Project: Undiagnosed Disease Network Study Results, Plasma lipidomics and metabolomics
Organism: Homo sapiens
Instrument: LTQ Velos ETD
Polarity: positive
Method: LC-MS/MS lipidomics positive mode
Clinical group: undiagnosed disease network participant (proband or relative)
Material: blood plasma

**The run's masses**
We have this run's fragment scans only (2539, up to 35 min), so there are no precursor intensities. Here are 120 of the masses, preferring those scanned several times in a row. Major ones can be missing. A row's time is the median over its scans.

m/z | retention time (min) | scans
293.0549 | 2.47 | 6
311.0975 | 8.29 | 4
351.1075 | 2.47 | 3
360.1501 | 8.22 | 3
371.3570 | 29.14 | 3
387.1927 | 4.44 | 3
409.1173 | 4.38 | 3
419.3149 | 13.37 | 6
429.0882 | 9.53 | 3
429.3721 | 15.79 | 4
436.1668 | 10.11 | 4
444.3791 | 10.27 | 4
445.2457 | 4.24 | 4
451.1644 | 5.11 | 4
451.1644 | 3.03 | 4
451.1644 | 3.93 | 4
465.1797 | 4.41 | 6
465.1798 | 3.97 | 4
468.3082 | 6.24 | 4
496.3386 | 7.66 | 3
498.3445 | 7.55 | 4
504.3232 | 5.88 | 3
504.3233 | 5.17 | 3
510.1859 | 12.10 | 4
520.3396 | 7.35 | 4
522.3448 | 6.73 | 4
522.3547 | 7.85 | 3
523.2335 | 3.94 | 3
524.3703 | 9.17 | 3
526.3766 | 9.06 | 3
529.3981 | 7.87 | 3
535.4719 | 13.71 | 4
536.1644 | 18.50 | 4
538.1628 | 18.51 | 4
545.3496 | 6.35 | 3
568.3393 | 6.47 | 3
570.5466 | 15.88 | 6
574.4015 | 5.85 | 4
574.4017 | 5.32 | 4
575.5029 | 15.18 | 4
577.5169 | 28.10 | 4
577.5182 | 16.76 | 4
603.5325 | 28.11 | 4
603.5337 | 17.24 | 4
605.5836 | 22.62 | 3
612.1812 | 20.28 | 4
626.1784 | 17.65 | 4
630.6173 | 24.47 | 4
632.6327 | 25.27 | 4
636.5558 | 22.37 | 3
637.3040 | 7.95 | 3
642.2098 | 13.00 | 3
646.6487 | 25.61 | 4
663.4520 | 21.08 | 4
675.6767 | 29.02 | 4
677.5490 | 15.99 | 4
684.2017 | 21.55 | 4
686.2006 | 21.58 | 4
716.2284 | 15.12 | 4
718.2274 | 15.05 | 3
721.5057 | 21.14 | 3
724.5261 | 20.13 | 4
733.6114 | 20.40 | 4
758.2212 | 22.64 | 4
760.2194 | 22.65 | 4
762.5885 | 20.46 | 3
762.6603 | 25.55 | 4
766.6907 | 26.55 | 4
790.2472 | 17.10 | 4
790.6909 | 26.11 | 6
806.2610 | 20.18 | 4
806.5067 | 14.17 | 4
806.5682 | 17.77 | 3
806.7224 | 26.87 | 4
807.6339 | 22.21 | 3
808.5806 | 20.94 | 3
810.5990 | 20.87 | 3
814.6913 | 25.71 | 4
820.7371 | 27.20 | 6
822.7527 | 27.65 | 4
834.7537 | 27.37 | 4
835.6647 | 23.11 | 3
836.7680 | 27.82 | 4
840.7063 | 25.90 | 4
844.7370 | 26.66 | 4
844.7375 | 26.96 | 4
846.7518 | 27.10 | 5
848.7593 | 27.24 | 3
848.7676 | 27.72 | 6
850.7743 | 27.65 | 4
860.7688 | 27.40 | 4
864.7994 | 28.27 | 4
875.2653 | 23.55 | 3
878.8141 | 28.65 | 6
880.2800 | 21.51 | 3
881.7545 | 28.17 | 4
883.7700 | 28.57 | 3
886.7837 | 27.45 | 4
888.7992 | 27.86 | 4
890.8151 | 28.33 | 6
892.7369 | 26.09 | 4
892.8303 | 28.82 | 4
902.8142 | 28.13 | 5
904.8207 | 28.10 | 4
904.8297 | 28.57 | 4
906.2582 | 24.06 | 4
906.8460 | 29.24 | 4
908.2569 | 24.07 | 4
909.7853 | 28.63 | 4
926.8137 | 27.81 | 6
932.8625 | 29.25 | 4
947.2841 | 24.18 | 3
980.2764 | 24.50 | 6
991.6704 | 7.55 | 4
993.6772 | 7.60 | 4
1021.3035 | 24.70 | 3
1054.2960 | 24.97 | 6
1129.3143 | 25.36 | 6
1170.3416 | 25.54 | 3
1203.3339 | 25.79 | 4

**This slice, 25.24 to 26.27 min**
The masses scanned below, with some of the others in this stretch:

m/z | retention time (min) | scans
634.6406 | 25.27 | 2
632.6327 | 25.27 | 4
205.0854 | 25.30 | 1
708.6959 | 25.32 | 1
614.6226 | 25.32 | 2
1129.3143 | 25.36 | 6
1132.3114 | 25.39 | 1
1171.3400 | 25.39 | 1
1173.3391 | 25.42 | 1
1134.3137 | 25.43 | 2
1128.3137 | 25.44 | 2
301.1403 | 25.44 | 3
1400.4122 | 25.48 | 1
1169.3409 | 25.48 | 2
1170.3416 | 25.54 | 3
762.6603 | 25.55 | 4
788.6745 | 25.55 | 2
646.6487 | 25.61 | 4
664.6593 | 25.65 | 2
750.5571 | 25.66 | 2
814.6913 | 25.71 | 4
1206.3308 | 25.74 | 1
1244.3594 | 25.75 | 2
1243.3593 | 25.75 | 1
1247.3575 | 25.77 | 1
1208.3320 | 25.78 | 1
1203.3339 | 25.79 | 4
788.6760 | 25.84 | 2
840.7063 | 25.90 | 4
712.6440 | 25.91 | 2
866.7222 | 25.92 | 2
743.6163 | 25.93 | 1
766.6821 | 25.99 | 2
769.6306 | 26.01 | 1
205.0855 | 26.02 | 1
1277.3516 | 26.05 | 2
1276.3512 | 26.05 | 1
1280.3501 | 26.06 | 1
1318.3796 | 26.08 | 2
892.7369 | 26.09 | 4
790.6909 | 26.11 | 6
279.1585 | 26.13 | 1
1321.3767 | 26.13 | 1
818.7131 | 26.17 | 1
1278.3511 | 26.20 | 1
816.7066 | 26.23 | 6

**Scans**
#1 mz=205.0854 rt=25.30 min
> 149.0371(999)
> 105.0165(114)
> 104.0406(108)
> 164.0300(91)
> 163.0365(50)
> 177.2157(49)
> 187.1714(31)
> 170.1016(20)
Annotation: Ion formula C12H13O3+; adduct and structure open. This scan alone may not settle the call.

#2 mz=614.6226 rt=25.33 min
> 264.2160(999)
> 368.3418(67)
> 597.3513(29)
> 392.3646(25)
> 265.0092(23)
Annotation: Ion formula C42H80NO+; adduct and structure open. This scan alone may not settle the call. Much of the strong signal is not assigned to this ion.

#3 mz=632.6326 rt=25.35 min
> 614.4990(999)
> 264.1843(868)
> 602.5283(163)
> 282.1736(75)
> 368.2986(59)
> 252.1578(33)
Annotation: Likely inorganic or metal-containing ion. Confidence 0.80.

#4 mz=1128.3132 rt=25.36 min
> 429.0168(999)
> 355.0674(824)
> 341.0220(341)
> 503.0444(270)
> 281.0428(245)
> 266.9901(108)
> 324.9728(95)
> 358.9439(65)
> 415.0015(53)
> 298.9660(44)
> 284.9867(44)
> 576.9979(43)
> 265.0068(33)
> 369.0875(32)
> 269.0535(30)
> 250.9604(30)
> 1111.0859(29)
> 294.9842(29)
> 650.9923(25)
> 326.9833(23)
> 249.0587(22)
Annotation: Likely siloxane background ion. This scan alone may not settle the call. Confidence 0.93.

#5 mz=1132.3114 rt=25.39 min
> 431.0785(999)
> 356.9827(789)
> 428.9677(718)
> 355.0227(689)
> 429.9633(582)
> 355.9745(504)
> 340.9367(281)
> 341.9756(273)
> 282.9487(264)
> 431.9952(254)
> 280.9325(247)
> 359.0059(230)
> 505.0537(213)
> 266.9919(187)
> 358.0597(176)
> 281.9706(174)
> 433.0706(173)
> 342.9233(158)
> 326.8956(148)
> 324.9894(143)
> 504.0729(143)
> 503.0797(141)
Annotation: Likely siloxane background ion. This scan alone may not settle the call. Confidence 0.93.

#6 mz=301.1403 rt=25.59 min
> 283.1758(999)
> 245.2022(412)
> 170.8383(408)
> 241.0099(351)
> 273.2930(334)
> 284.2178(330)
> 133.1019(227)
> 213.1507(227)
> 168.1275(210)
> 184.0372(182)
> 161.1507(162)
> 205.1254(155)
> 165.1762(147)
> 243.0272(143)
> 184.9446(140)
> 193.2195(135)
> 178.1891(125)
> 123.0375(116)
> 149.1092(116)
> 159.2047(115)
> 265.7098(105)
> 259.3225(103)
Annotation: Tentative composition C16H22NaO4+.

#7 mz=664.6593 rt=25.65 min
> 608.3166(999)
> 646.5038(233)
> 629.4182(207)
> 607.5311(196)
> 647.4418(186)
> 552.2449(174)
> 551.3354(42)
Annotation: Tentative composition C43H86NO3+. This scan alone may not settle the call. Much of the strong signal is not assigned to this ion.

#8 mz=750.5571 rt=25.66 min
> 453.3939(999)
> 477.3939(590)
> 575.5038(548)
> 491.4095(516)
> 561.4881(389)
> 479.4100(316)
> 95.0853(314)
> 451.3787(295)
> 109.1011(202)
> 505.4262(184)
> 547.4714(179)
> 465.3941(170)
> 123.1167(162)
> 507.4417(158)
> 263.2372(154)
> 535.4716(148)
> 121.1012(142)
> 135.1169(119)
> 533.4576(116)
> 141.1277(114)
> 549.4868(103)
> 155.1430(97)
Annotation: Fragments with one fitting formula: 155.1430 C10H19O+, 141.1277 C9H17O+, 135.1169 C10H15+, 123.1167 C9H15+, 121.1012 C9H13+, 109.1011 C8H13+, 95.0853 C7H11+. Tentative formulas, best first: C47H77NO4P+, score 0.08. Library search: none.

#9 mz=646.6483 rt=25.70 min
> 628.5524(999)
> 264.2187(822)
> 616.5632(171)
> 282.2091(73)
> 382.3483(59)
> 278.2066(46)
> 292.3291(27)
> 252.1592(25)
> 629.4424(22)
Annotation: Ion formula C43H84NO2+; adduct and structure open. This scan alone may not settle the call. Much of the strong signal is not assigned to this ion.

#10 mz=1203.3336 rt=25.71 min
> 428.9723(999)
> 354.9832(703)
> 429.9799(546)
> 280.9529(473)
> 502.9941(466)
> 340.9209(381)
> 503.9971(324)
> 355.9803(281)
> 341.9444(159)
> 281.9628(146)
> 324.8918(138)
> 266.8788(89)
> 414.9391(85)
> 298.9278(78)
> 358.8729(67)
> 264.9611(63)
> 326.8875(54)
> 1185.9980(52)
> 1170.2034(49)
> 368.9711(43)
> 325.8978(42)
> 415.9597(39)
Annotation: Likely siloxane background ion. This scan alone may not settle the call. Confidence 0.93.

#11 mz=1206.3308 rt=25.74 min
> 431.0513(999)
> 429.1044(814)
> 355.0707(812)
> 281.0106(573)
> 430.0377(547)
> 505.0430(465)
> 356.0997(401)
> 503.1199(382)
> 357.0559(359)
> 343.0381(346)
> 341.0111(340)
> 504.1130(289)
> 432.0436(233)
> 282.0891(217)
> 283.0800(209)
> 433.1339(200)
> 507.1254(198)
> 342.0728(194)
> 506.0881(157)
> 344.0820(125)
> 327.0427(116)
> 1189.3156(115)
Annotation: Likely siloxane background ion. This scan alone may not settle the call. Confidence 0.93.

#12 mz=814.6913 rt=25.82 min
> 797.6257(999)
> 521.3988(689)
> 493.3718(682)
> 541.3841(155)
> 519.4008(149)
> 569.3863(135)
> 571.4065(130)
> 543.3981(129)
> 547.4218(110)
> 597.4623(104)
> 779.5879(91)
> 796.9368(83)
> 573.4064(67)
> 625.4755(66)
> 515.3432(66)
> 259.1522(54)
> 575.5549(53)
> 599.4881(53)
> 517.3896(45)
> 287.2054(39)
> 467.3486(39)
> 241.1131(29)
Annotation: Tentative composition C51H92NO6+. Much of the strong signal is not assigned to this ion.

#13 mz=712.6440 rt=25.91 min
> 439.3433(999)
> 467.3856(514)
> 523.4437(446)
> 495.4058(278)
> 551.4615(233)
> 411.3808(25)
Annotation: Tentative composition C43H86NO6+. This scan alone may not settle the call. Much of the strong signal is not assigned to this ion.

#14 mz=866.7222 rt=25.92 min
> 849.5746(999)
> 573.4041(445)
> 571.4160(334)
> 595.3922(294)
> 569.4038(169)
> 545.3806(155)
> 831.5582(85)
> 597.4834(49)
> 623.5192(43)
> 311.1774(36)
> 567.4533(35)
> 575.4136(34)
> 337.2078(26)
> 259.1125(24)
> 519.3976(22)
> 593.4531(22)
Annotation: Ion formula C55H96NO6+; adduct and structure open. This scan alone may not settle the call. Much of the strong signal is not assigned to this ion.

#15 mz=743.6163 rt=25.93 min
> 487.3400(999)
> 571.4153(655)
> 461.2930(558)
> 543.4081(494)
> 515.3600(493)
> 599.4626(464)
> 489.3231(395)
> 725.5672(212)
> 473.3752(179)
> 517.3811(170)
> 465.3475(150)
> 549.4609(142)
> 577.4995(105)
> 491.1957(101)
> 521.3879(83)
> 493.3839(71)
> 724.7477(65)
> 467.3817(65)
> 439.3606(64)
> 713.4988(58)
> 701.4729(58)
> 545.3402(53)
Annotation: Tentative composition C45H84NaO6+. This scan alone may not settle the call.

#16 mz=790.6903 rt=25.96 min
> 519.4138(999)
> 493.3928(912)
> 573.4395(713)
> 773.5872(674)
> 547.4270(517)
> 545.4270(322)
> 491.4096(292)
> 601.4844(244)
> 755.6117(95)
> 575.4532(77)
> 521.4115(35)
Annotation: Tentative composition C49H92NO6+. Much of the strong signal is not assigned to this ion.

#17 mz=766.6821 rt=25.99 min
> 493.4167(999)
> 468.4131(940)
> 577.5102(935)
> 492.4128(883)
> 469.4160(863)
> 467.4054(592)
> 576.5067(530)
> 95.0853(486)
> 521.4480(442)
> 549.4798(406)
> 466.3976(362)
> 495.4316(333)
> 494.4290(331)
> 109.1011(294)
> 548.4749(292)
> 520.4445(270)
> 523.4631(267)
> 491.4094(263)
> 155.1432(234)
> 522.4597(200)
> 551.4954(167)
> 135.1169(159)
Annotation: Tentative composition C47H90NO6+. What was isolated is the M+2 isotope of that ion.

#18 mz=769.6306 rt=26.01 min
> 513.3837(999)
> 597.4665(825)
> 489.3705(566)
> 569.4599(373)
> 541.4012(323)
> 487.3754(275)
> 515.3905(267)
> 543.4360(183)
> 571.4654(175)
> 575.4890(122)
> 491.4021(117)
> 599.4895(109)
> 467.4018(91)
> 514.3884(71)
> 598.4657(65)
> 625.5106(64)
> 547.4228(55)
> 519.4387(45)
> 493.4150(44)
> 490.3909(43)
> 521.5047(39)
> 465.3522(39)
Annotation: Tentative composition C47H86NaO6+. This scan alone may not settle the call. Much of the strong signal is not assigned to this ion.

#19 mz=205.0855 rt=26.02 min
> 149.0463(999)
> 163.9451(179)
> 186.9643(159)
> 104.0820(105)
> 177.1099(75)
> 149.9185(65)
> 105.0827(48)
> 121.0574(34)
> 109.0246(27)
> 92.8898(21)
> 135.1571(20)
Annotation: Tentative composition C12H13O3+. This scan alone may not settle the call. Much of the strong signal is not assigned to this ion.

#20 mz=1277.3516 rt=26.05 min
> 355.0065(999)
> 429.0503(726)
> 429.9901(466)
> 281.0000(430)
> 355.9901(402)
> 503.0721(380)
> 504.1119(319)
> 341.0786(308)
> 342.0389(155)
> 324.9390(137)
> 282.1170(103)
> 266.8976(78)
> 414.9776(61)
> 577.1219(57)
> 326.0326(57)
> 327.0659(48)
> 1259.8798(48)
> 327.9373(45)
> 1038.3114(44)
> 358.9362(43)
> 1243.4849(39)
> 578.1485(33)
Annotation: Likely siloxane background ion. This scan alone may not settle the call. Confidence 0.93.

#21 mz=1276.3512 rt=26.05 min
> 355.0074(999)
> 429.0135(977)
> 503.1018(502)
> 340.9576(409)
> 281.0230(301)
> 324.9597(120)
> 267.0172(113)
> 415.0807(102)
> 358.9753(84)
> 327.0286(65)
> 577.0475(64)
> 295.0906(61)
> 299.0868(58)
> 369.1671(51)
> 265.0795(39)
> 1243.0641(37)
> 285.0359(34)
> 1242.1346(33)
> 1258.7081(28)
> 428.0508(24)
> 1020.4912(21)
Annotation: Likely siloxane background ion. This scan alone may not settle the call. Confidence 0.93.

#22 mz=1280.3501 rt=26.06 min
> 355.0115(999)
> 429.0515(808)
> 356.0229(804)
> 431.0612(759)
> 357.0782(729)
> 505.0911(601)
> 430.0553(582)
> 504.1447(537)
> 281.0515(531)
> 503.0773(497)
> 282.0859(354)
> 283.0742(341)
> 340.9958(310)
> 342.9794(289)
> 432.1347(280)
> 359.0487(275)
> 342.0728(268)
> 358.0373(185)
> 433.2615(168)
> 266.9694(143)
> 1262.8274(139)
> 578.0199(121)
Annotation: Likely siloxane background ion. This scan alone may not settle the call. Confidence 0.93.

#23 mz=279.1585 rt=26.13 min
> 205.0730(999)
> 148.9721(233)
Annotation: Ion formula C16H23O4+; adduct and structure open. This scan alone may not settle the call. Much of the strong signal is not assigned to this ion.

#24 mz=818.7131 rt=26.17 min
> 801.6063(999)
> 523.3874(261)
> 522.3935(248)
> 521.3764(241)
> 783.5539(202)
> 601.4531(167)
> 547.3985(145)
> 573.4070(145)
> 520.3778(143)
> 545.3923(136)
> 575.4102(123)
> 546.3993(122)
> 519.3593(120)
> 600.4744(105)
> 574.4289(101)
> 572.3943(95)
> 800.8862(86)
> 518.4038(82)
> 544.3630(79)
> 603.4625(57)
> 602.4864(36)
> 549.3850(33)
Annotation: Ion formula C51H94NO6+; adduct and structure open. What was isolated is the M+2 isotope of that ion.

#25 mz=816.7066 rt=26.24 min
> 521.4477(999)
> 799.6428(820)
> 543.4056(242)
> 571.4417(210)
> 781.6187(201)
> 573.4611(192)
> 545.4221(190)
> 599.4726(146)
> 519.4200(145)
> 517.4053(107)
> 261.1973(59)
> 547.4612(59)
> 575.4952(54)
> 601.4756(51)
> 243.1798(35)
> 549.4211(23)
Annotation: Ion formula C51H94NO6+; adduct and structure open. Much of the strong signal is not assigned to this ion.

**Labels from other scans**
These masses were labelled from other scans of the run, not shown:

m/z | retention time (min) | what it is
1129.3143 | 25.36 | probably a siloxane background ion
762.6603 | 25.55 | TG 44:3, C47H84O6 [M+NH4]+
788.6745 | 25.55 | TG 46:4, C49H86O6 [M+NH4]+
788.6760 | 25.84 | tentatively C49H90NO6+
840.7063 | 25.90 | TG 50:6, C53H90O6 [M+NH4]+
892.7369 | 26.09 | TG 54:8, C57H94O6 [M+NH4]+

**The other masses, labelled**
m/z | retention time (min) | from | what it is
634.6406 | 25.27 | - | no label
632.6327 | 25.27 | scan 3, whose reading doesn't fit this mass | no label
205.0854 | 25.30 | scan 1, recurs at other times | probably C12H13O3+ (perhaps background, or a peak's tail)
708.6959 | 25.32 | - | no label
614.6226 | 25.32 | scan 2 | probably C42H80NO+ (the spectrum may be mixed)
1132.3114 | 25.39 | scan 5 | probably a siloxane background ion
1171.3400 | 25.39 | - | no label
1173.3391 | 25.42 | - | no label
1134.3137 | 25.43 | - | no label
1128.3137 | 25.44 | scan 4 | probably a siloxane background ion
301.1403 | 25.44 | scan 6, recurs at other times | tentatively C16H22NaO4+ (perhaps background, or a peak's tail)
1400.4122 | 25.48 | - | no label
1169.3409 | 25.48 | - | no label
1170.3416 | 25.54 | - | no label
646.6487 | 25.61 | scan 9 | probably C43H84NO2+ (the spectrum may be mixed)
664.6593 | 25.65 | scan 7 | tentatively C43H86NO3+ (the spectrum may be mixed)
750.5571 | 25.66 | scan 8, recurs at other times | no label (perhaps background, or a peak's tail)
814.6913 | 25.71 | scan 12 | tentatively C51H92NO6+ (the spectrum may be mixed)
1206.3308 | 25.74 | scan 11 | probably a siloxane background ion
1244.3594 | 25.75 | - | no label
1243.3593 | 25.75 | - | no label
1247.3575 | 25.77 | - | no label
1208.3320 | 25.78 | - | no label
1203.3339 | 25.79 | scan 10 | probably a siloxane background ion
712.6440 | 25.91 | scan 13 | tentatively C43H86NO6+ (the spectrum may be mixed)
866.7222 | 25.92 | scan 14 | probably C55H96NO6+ (the spectrum may be mixed)
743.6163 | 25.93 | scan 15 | tentatively C45H84NaO6+
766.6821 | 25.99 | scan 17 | perhaps an isotope peak of C47H90NO6+
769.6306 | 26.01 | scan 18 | tentatively C47H86NaO6+ (the spectrum may be mixed)
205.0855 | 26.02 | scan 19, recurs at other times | tentatively C12H13O3+ (the spectrum may be mixed) (perhaps background, or a peak's tail)
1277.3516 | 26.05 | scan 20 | probably a siloxane background ion
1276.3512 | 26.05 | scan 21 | probably a siloxane background ion
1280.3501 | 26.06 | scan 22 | probably a siloxane background ion
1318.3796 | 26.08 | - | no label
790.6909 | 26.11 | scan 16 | tentatively C49H92NO6+ (the spectrum may be mixed)
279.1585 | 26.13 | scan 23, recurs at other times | probably C16H23O4+ (the spectrum may be mixed) (perhaps background, or a peak's tail)
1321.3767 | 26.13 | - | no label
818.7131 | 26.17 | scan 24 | perhaps an isotope peak of C51H94NO6+
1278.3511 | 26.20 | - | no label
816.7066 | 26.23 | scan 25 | probably C51H94NO6+ (the spectrum may be mixed)